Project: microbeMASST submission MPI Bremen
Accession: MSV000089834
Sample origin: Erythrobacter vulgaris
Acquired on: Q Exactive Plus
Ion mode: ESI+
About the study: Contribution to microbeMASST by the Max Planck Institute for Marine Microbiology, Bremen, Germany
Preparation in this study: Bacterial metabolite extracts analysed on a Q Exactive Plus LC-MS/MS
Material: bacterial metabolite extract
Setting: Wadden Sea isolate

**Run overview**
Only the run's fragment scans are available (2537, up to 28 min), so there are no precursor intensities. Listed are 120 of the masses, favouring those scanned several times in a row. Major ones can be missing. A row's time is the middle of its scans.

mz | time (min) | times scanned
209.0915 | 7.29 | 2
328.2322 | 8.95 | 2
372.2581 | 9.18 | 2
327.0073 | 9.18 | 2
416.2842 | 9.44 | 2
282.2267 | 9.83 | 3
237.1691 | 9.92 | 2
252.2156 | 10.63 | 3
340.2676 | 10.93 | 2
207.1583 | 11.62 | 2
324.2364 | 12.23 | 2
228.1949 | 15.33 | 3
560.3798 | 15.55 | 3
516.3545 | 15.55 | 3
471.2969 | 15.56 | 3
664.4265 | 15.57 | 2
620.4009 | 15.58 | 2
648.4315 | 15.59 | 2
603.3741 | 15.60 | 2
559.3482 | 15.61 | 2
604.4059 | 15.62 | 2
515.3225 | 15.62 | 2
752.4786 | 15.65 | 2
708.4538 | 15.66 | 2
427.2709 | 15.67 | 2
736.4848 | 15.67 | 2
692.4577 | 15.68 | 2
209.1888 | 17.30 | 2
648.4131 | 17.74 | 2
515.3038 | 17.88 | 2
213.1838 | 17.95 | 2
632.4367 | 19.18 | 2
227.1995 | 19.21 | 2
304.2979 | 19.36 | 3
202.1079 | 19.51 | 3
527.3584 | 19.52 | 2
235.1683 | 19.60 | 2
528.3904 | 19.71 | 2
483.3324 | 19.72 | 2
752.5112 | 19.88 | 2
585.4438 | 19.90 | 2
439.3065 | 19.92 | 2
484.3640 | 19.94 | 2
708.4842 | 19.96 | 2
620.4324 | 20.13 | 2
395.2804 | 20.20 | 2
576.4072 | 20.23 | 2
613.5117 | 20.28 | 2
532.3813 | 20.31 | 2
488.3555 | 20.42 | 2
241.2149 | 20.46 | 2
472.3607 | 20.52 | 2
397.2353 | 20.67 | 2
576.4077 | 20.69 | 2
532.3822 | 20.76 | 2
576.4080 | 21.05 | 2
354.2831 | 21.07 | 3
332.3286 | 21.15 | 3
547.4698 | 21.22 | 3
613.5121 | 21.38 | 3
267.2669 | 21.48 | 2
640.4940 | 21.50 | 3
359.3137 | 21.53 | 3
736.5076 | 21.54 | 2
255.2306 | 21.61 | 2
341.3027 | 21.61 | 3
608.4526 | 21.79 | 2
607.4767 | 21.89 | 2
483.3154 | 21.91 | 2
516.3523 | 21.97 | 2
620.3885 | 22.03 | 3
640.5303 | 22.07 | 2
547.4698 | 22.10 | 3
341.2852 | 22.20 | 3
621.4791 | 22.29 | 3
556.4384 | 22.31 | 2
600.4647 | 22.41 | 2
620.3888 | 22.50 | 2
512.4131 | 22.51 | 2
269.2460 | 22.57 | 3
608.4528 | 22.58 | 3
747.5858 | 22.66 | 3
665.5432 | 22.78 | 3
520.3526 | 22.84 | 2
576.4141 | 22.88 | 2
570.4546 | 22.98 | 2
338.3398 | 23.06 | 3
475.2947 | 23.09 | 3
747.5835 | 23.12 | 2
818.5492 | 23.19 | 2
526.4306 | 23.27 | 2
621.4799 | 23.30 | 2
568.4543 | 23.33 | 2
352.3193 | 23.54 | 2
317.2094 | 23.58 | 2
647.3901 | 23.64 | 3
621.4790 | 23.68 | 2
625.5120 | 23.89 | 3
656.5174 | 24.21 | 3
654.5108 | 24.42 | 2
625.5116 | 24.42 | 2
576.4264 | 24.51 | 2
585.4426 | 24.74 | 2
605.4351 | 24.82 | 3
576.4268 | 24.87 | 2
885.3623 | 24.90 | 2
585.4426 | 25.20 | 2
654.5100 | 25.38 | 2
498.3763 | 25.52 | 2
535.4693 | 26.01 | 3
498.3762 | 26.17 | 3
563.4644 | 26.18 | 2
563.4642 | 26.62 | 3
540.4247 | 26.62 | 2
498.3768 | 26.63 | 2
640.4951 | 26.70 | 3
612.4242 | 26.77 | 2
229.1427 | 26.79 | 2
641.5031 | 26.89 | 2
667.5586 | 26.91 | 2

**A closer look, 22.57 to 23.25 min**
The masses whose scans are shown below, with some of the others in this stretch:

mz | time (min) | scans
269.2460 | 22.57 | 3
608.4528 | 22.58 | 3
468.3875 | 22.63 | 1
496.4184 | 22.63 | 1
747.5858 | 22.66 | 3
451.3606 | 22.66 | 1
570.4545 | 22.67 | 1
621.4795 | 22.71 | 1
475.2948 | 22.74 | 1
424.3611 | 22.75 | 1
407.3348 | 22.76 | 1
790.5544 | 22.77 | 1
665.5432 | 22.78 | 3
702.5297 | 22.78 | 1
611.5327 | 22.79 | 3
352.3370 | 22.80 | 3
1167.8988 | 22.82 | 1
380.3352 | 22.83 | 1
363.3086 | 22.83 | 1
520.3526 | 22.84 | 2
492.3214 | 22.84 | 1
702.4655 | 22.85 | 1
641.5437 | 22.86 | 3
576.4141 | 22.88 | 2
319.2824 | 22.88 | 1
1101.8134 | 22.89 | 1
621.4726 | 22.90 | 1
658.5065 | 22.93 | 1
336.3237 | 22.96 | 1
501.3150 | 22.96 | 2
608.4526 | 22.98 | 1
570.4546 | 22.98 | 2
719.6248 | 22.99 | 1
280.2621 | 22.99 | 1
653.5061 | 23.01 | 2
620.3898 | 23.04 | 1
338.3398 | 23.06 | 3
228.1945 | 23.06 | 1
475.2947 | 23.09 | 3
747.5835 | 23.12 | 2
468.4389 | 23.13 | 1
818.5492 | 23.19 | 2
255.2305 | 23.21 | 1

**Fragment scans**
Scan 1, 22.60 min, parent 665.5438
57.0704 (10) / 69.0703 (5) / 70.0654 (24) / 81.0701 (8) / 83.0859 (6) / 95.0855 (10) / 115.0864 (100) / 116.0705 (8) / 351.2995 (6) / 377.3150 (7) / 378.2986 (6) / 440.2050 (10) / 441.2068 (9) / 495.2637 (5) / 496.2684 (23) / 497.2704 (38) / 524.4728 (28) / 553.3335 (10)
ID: C39H73N2O6+; most likely C39H72N2O6 as [M+H]+. No structure assigned. (p = 0.93).
Annotated peaks:
57.0704: C4H9+
69.0703: C5H9+
70.0654: C4H8N+
81.0701: C6H9+
83.0859: C6H11+
95.0855: C7H11+
115.0864: C5H11N2O+
116.0705: C5H10NO2+
351.2995: C21H39N2O2+
377.3150: C23H41N2O2+
378.2986: C23H40NO3+

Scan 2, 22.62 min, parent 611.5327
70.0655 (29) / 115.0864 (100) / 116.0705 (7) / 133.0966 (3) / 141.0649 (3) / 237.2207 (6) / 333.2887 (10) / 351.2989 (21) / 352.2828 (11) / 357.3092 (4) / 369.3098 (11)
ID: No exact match. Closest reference: a known compound, CCCCCCCCCCCCCCC(=O)OC(CCCCCCC)CCCCCCC(=O)NC(CCCN)C(=O)O ([M+H]+ 597.5201), shifted by +14.0157 (+CH2). (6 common, 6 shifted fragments) So [M+H]+ of C36H70N2O5. Likely change: one more CH2 (methylated form or homolog). The scaffold is a hypothesis.
Annotated peaks:
70.0655: C4H8N+
115.0864: C5H11N2O+
116.0705: C5H10NO2+
133.0966: C5H13N2O2+
141.0649: C6H9N2O2+
237.2207: C16H29O+
333.2887: C21H37N2O+
351.2989: C21H39N2O2+
352.2828: C21H38NO3+
357.3092: C20H41N2O3+
369.3098: C21H41N2O3+

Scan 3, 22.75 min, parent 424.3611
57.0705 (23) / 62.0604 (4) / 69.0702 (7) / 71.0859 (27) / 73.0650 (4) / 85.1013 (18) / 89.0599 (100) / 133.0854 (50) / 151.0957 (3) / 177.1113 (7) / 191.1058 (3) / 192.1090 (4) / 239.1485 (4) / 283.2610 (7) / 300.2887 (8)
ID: Tentatively Laureth-5, CCCCCCCCCCCCOCCOCCOCCOCCOCCO or a related isomer (C22H46O6, [M+NH4]+). (p = 0.68). Likely class: Organooxygen compounds.
Annotated peaks:
57.0705: C4H9+
69.0702: C5H9+
71.0859: C5H11+
85.1013: C6H13+

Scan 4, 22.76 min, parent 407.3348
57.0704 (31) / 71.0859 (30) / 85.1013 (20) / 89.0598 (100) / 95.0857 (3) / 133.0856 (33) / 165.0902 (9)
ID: Appears at about the same time as scan 3, and together they fit one molecule, C22H46O6, as [M+NH4]+ there and [M+H]+ here. C22H46O6, [M+H]+: Laureth-5 or an isomer (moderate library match). CCCCCCCCCCCCOCCOCCOCCOCCOCCO The spectrum does not place double bonds or branches. Belongs to Organic oxygen compounds / Organooxygen compounds.
Annotated peaks:
57.0704: C4H9+
71.0859: C5H11+
85.1013: C6H13+

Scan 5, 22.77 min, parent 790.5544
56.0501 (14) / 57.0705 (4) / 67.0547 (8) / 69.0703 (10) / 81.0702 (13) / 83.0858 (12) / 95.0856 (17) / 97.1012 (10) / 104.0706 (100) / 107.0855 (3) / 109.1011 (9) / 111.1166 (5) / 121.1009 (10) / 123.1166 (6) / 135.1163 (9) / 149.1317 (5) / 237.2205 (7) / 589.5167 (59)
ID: Probably PS 36:1, C42H80NO10P, as [M+H]+. (p = 0.85).
Annotated peaks:
56.0501: C3H6N+
67.0547: C5H7+
69.0703: C5H9+
81.0702: C6H9+
83.0858: C6H11+
95.0856: C7H11+
97.1012: C7H13+
104.0706: C4H10NO2+
109.1011: C8H13+
111.1166: C8H15+
121.1009: C9H13+
123.1166: C9H15+
135.1163: C10H15+
149.1317: C11H17+
237.2205: C16H29O+
589.5167: C38H69O4+

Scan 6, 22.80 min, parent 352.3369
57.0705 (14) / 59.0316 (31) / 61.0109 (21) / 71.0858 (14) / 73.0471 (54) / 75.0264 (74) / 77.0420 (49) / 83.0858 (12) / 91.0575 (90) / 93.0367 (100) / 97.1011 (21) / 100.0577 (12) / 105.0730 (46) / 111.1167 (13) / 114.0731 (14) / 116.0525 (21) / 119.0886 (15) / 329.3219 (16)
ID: Small ions: 111.1167 C8H15+, 97.1011 C7H13+, 83.0858 C6H11+, 71.0858 C5H11+. No confident formula. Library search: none.

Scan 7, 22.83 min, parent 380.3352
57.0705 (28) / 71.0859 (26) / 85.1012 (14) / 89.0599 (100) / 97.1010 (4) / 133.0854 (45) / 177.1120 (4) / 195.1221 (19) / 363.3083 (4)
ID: [M+NH4]+ of C20H42O5; probably 3,6,9,12-Tetraoxatetracosan-1-ol, CCCCCCCCCCCCOCCOCCOCCOCCO or a near isomer. (p = 0.81). Likely class: Organooxygen compounds.
Annotated peaks:
57.0705: C4H9+
71.0859: C5H11+
85.1012: C6H13+
97.1010: C7H13+
195.1221: C8H19O5+

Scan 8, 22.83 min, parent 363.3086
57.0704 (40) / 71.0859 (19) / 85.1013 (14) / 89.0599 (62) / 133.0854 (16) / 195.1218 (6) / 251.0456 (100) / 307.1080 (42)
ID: Appears at about the same time as scan 7, and the two masses fit one molecule, C20H42O5, as [M+NH4]+ there and [M+H]+ here. [M+H]+ of C20H42O5; probably 3,6,9,12-Tetraoxatetracosan-1-ol, CCCCCCCCCCCCOCCOCCOCCOCCO or a near isomer. (p = 0.81). Likely class: Organooxygen compounds.
Annotated peaks:
57.0704: C4H9+
71.0859: C5H11+
85.1013: C6H13+
195.1218: C8H19O5+

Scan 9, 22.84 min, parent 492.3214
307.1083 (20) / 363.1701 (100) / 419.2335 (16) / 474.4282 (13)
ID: C28H47NO4P+; most likely C28H43O4P as [M+NH4]+. No structure assigned. (p = 0.79).
Annotated peaks:
307.1083: C16H20O4P+
363.1701: C20H28O4P+
419.2335: C24H36O4P+ (C4H11N lost)
Candidates for C28H43O4P [M+NH4]+, with the chance of each:
bis(2,4-ditert-butylphenyl) hydrogen phosphate, CC(C)(C)c1ccc(OP(=O)(O)Oc2ccc(C(C)(C)C)cc2C(C)(C)C)c(C(C)(C)C)c1 (0.44)
not listed (0.56)

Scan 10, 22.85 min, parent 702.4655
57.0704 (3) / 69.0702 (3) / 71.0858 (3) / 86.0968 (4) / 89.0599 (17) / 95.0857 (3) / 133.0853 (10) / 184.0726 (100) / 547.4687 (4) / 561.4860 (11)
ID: Ion formula probably C37H69NO9P+.
Annotated peaks:
86.0968: C5H12N+
184.0726: C5H15NO4P+
561.4860: C36H65O4+

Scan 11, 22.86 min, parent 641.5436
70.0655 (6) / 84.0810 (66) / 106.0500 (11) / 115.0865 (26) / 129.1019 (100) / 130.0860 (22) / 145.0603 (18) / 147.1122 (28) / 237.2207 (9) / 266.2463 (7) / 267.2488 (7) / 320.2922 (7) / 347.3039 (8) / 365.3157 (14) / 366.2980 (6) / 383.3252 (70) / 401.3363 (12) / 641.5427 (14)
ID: C37H73N2O6+; most likely C37H72N2O6 as [M+H]+. No structure assigned. (p = 0.93). Likely class: Carboxylic acids and derivatives.
Annotated peaks:
70.0655: C4H8N+
84.0810: C5H10N+
106.0500: C3H8NO3+
115.0865: C5H11N2O+
129.1019: C6H13N2O+
130.0860: C6H12NO2+
145.0603: C5H9N2O3+
147.1122: C6H15N2O2+
237.2207: C16H29O+
266.2463: C17H32NO+
347.3039: C22H39N2O+
365.3157: C22H41N2O2+
383.3252: C22H43N2O3+
401.3363: C22H45N2O4+
641.5427: precursor

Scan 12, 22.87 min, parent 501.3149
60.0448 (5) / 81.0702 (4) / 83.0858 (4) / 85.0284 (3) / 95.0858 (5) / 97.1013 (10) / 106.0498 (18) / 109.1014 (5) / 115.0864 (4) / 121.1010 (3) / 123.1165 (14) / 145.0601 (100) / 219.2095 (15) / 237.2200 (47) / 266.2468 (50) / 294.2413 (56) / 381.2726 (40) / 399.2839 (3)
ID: C25H45N2O8+; most likely C25H44N2O8 as [M+H]+. No structure assigned. (p = 0.77).
Annotated peaks:
60.0448: C2H6NO+
81.0702: C6H9+
95.0858: C7H11+
97.1013: C7H13+
106.0498: C3H8NO3+
109.1014: C8H13+
115.0864: C5H11N2O+
123.1165: C9H15+
145.0601: C5H9N2O3+
219.2095: C16H27+
237.2200: C16H29O+
266.2468: C17H32NO+
294.2413: C18H32NO2+
381.2726: C21H37N2O4+

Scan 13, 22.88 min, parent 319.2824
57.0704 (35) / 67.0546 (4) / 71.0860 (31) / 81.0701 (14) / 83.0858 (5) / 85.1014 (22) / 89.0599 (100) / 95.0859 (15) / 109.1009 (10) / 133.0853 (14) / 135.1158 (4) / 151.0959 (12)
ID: Triethylene Glycol Monododecyl Ether, C18H38O4, [M+H]+, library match (level 2). SMILES CCCCCCCCCCCCOCCOCCOCCO Chain, branch and double-bond positions are not determined.
Annotated peaks:
57.0704: C4H9+
71.0860: C5H11+
85.1014: C6H13+
151.0959: C6H15O4+

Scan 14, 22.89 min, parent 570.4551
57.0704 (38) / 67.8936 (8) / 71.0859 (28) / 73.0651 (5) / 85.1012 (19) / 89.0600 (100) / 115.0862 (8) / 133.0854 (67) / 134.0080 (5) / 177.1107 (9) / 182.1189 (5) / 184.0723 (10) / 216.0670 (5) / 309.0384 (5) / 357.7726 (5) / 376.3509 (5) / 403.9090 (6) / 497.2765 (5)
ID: Tentatively CCCCCCCCCCCCCOCCOCCOCCOCCOCCOCCOCCOCCO or a related isomer (C29H60O9, [M+NH4]+). (p = 0.53). Likely class: Organooxygen compounds.
Annotated peaks:
57.0704: C4H9+
71.0859: C5H11+
73.0651: C4H9O+
85.1012: C6H13+
89.0600: C4H9O2+
133.0854: C6H13O3+

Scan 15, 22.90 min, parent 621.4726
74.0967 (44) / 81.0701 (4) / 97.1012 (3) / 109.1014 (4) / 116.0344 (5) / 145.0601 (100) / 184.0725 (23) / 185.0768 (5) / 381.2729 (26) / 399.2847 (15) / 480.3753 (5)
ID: Small ions: 145.0601 C5H9N2O3+, 74.0967 C4H12N+. No confident formula. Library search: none.

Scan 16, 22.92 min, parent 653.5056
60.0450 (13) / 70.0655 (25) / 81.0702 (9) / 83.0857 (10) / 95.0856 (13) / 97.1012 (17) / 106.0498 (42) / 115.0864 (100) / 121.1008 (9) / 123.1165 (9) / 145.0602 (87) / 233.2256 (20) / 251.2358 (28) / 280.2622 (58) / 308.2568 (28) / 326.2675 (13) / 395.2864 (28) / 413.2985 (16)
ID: Tentatively CC(C)CCCCCCCC=CCCC(=O)OC(CCCCCCCCCCCC(C)C)CC(=O)NCC(=O)NC(CO)C(=O)O or a related isomer (C37H68N2O7, [M+H]+). (p = 0.51). Likely class: Carboxylic acids and derivatives.
Annotated peaks:
60.0450: C2H6NO+
70.0655: C4H8N+
81.0702: C6H9+
83.0857: C6H11+
95.0856: C7H11+
97.1012: C7H13+
106.0498: C3H8NO3+
115.0864: C5H11N2O+
121.1008: C9H13+
123.1165: C9H15+
145.0602: C5H9N2O3+
233.2256: C17H29+
251.2358: C17H31O+
280.2622: C18H34NO+
308.2568: C19H34NO2+
326.2675: C19H36NO3+
Candidates for C37H68N2O7 [M+H]+, with the chance of each:
CC(C)CCCCCCCC=CCCC(=O)OC(CCCCCCCCCCCC(C)C)CC(=O)NCC(=O)NC(CO)C(=O)O (0.26)
not listed (0.74)

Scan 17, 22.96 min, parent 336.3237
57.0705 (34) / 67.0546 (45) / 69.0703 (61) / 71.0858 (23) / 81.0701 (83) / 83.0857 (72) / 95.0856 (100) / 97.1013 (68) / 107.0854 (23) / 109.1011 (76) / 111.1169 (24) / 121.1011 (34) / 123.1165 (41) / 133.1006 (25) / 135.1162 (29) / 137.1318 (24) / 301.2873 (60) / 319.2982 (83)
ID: C22H42NO+; most likely C22H41NO as [M+H]+. No structure assigned. (p = 0.94).
Annotated peaks:
57.0705: C4H9+
67.0546: C5H7+
69.0703: C5H9+
71.0858: C5H11+
81.0701: C6H9+
83.0857: C6H11+
95.0856: C7H11+
97.1013: C7H13+
107.0854: C8H11+
109.1011: C8H13+
111.1169: C8H15+
121.1011: C9H13+
123.1165: C9H15+
133.1006: C10H13+
135.1162: C10H15+
137.1318: C10H17+
301.2873: C22H37+ (H2O + NH3 lost)
319.2982: C22H39O+ (NH3 lost)

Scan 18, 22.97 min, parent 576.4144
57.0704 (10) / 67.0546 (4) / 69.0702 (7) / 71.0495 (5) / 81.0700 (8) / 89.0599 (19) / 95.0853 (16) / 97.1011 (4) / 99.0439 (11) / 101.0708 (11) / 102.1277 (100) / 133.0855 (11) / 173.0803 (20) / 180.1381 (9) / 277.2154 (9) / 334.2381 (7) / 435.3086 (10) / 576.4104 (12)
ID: Small ions: 133.0855 C6H13O3+, 102.1277 C6H16N+, 101.0708 C4H9N2O+, 99.0439 C5H7O2+, 95.0853 C7H11+, 89.0599 C4H9O2+, 81.0700 C6H9+, 69.0702 C5H9+, 57.0704 C4H9+. Commonly read as 89.0599 (polyethylene glycol unit), though other structures fit. No confident formula. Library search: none.

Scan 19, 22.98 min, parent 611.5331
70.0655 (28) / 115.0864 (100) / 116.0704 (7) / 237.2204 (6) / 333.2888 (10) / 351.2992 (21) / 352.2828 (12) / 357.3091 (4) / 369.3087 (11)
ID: Level 3: related to the [M+H]+ ion of a known compound, CCCCCCCCCCCCCCC(=O)OC(CCCCCCC)CCCCCCC(=O)NC(CCCN)C(=O)O, with +CH2 (+14.0157 Da). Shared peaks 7, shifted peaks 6. Formula C36H70N2O5, [M+H]+. Most simply one more CH2 (methylated form or homolog), position undetermined. Treat the relationship as a lead only.
Annotated peaks:
70.0655: C4H8N+
115.0864: C5H11N2O+
116.0704: C5H10NO2+
237.2204: C16H29O+
333.2888: C21H37N2O+
351.2992: C21H39N2O2+
352.2828: C21H38NO3+
357.3091: C20H41N2O3+

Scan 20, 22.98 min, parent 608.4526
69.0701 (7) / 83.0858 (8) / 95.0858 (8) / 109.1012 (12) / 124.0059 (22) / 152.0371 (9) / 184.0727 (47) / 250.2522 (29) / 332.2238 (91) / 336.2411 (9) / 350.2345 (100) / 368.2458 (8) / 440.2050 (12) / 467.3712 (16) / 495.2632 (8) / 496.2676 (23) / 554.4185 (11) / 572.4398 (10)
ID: Small ions: 109.1012 C8H13+, 95.0858 C7H11+, 83.0858 C6H11+, 69.0701 C5H9+. No confident formula. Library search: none.

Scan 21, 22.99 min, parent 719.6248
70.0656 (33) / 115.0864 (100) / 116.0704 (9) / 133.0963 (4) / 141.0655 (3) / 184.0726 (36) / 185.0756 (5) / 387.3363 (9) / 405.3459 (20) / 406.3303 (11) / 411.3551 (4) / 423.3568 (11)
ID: Small ions: 116.0704 C5H10NO2+, 115.0864 C5H11N2O+, 70.0656 C4H8N+. Commonly read as 70.0656 (proline immonium), though other structures fit. No confident formula. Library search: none.

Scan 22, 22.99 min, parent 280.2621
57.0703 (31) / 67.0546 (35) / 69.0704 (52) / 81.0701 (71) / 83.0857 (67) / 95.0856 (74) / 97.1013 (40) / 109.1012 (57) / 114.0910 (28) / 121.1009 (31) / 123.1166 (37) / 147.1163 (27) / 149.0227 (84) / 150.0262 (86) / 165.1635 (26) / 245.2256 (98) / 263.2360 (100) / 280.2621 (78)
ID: Ion formula C18H34NO+; adduct and structure open. May be an in-source fragment. (p = 0.97).
Annotated peaks:
57.0703: C4H9+
67.0546: C5H7+
69.0704: C5H9+
81.0701: C6H9+
83.0857: C6H11+
95.0856: C7H11+
97.1013: C7H13+
109.1012: C8H13+
114.0910: C6H12NO+
121.1009: C9H13+
123.1166: C9H15+
147.1163: C11H15+
165.1635: C12H21+
245.2256: C18H29+ (H2O + NH3 lost)
263.2360: C18H31O+ (NH3 lost)
280.2621: precursor

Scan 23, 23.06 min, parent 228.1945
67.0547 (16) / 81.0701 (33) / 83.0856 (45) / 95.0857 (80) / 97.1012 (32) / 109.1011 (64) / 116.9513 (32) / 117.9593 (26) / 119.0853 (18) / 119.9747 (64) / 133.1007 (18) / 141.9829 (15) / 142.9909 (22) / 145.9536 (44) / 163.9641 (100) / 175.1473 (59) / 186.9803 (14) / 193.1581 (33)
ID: Ion formula C13H26NO2+; adduct and structure open. (p = 0.99).
Annotated peaks:
67.0547: C5H7+
81.0701: C6H9+
83.0856: C6H11+
95.0857: C7H11+
97.1012: C7H13+
109.1011: C8H13+
119.0853: C9H11+
133.1007: C10H13+
175.1473: C13H19+ (2 H2O + NH3 lost)
193.1581: C13H21O+ (H2O + NH3 lost)

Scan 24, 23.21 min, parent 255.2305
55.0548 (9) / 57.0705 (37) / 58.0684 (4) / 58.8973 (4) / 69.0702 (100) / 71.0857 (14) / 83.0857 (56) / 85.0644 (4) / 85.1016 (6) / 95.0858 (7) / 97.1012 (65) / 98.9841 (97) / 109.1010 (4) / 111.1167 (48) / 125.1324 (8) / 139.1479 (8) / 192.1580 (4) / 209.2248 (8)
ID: Ion formula C16H31O2+; adduct and structure open. (p = 1.00).
Annotated peaks:
55.0548: C4H7+
57.0705: C4H9+
69.0702: C5H9+
71.0857: C5H11+
83.0857: C6H11+
85.0644: C5H9O+
85.1016: C6H13+
95.0858: C7H11+
97.1012: C7H13+
109.1010: C8H13+
111.1167: C8H15+
125.1324: C9H17+
139.1479: C10H19+

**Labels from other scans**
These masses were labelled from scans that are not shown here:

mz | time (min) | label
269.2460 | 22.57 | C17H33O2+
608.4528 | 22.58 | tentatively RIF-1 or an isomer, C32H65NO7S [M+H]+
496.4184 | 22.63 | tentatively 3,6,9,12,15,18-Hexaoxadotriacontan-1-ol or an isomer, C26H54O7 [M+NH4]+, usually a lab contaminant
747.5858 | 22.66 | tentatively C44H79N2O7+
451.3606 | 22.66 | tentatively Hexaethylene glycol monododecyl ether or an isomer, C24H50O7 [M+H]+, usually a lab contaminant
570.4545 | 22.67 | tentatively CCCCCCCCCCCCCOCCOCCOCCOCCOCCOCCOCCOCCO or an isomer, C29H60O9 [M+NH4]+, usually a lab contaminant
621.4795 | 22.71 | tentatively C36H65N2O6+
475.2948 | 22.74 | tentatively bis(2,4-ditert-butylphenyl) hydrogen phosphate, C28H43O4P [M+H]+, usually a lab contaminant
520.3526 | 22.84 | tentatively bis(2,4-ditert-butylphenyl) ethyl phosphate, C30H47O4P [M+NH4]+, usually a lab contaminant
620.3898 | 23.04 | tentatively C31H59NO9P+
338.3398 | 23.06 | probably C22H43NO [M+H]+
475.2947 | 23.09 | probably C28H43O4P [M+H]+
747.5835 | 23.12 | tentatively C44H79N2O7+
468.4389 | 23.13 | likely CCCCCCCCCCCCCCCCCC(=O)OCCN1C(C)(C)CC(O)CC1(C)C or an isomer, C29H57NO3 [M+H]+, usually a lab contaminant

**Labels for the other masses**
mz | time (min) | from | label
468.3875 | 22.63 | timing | probably [M+NH4]+ of the molecule that gives 451.3606 (tentatively Hexaethylene glycol monododecyl ether or an isomer), usually a lab contaminant
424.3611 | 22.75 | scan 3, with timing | probably [M+NH4]+ of the molecule that gives 407.3348 (tentatively Laureth-5 or an isomer), usually a lab contaminant
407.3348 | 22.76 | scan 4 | tentatively Laureth-5 or an isomer, C22H46O6 [M+H]+, usually a lab contaminant
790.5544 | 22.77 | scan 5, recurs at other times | likely PS 36:1, C42H80NO10P [M+H]+ (perhaps background, or a peak's tail)
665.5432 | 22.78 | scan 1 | probably C39H72N2O6 [M+H]+
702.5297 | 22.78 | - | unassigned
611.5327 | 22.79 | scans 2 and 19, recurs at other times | probably C36H70N2O5 [M+H]+ (perhaps background, or a peak's tail)
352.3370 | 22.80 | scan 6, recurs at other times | unassigned (perhaps background, or a peak's tail)
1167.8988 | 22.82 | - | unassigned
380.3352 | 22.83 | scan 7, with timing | probably [M+NH4]+ of the molecule that gives 363.3086 (likely 3,6,9,12-Tetraoxatetracosan-1-ol or an isomer), usually a lab contaminant
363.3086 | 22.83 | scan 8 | likely 3,6,9,12-Tetraoxatetracosan-1-ol or an isomer, C20H42O5 [M+H]+, usually a lab contaminant
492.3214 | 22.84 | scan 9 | probably C28H43O4P [M+NH4]+
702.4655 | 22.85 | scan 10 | tentatively C37H69NO9P+
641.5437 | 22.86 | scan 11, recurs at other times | probably C37H72N2O6 [M+H]+ (perhaps background, or a peak's tail)
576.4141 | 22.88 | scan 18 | unassigned
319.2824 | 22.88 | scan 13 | putatively Triethylene Glycol Monododecyl Ether or an isomer, C18H38O4 [M+H]+, usually a lab contaminant
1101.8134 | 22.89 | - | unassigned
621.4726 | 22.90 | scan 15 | unassigned
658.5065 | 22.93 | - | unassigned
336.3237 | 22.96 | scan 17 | probably C22H41NO [M+H]+
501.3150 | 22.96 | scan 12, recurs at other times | probably C25H44N2O8 [M+H]+ (perhaps background, or a peak's tail)
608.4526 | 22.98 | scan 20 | unassigned
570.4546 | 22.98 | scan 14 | tentatively CCCCCCCCCCCCCOCCOCCOCCOCCOCCOCCOCCOCCO or an isomer, C29H60O9 [M+NH4]+, usually a lab contaminant
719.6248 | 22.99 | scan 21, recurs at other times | unassigned (perhaps background, or a peak's tail)
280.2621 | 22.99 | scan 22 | C18H34NO+
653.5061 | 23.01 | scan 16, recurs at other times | tentatively CC(C)CCCCCCCC=CCCC(=O)OC(CCCCCCCCCCCC(C)C)CC(=O)NCC(=O)NC(CO)C(=O)O or an isomer, C37H68N2O7 [M+H]+ (perhaps background, or a peak's tail)
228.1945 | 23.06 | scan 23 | C13H26NO2+
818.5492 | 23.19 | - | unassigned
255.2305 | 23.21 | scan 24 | C16H31O2+

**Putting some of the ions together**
- At 22.66 min, 2 masses probably come from one molecule, tentatively Hexaethylene glycol monododecyl ether or an isomer (C24H50O7), usually a lab contaminant: 451.3606 [M+H]+ and 468.3875 [M+NH4]+.
- At 22.76 min, 2 masses probably come from one molecule, tentatively Laureth-5 or an isomer (C22H46O6), usually a lab contaminant: 407.3348 [M+H]+ and 424.3611 [M+NH4]+.
- At 22.83 min, 2 masses probably come from one molecule, likely 3,6,9,12-Tetraoxatetracosan-1-ol or an isomer (C20H42O5), usually a lab contaminant: 363.3086 [M+H]+ and 380.3352 [M+NH4]+.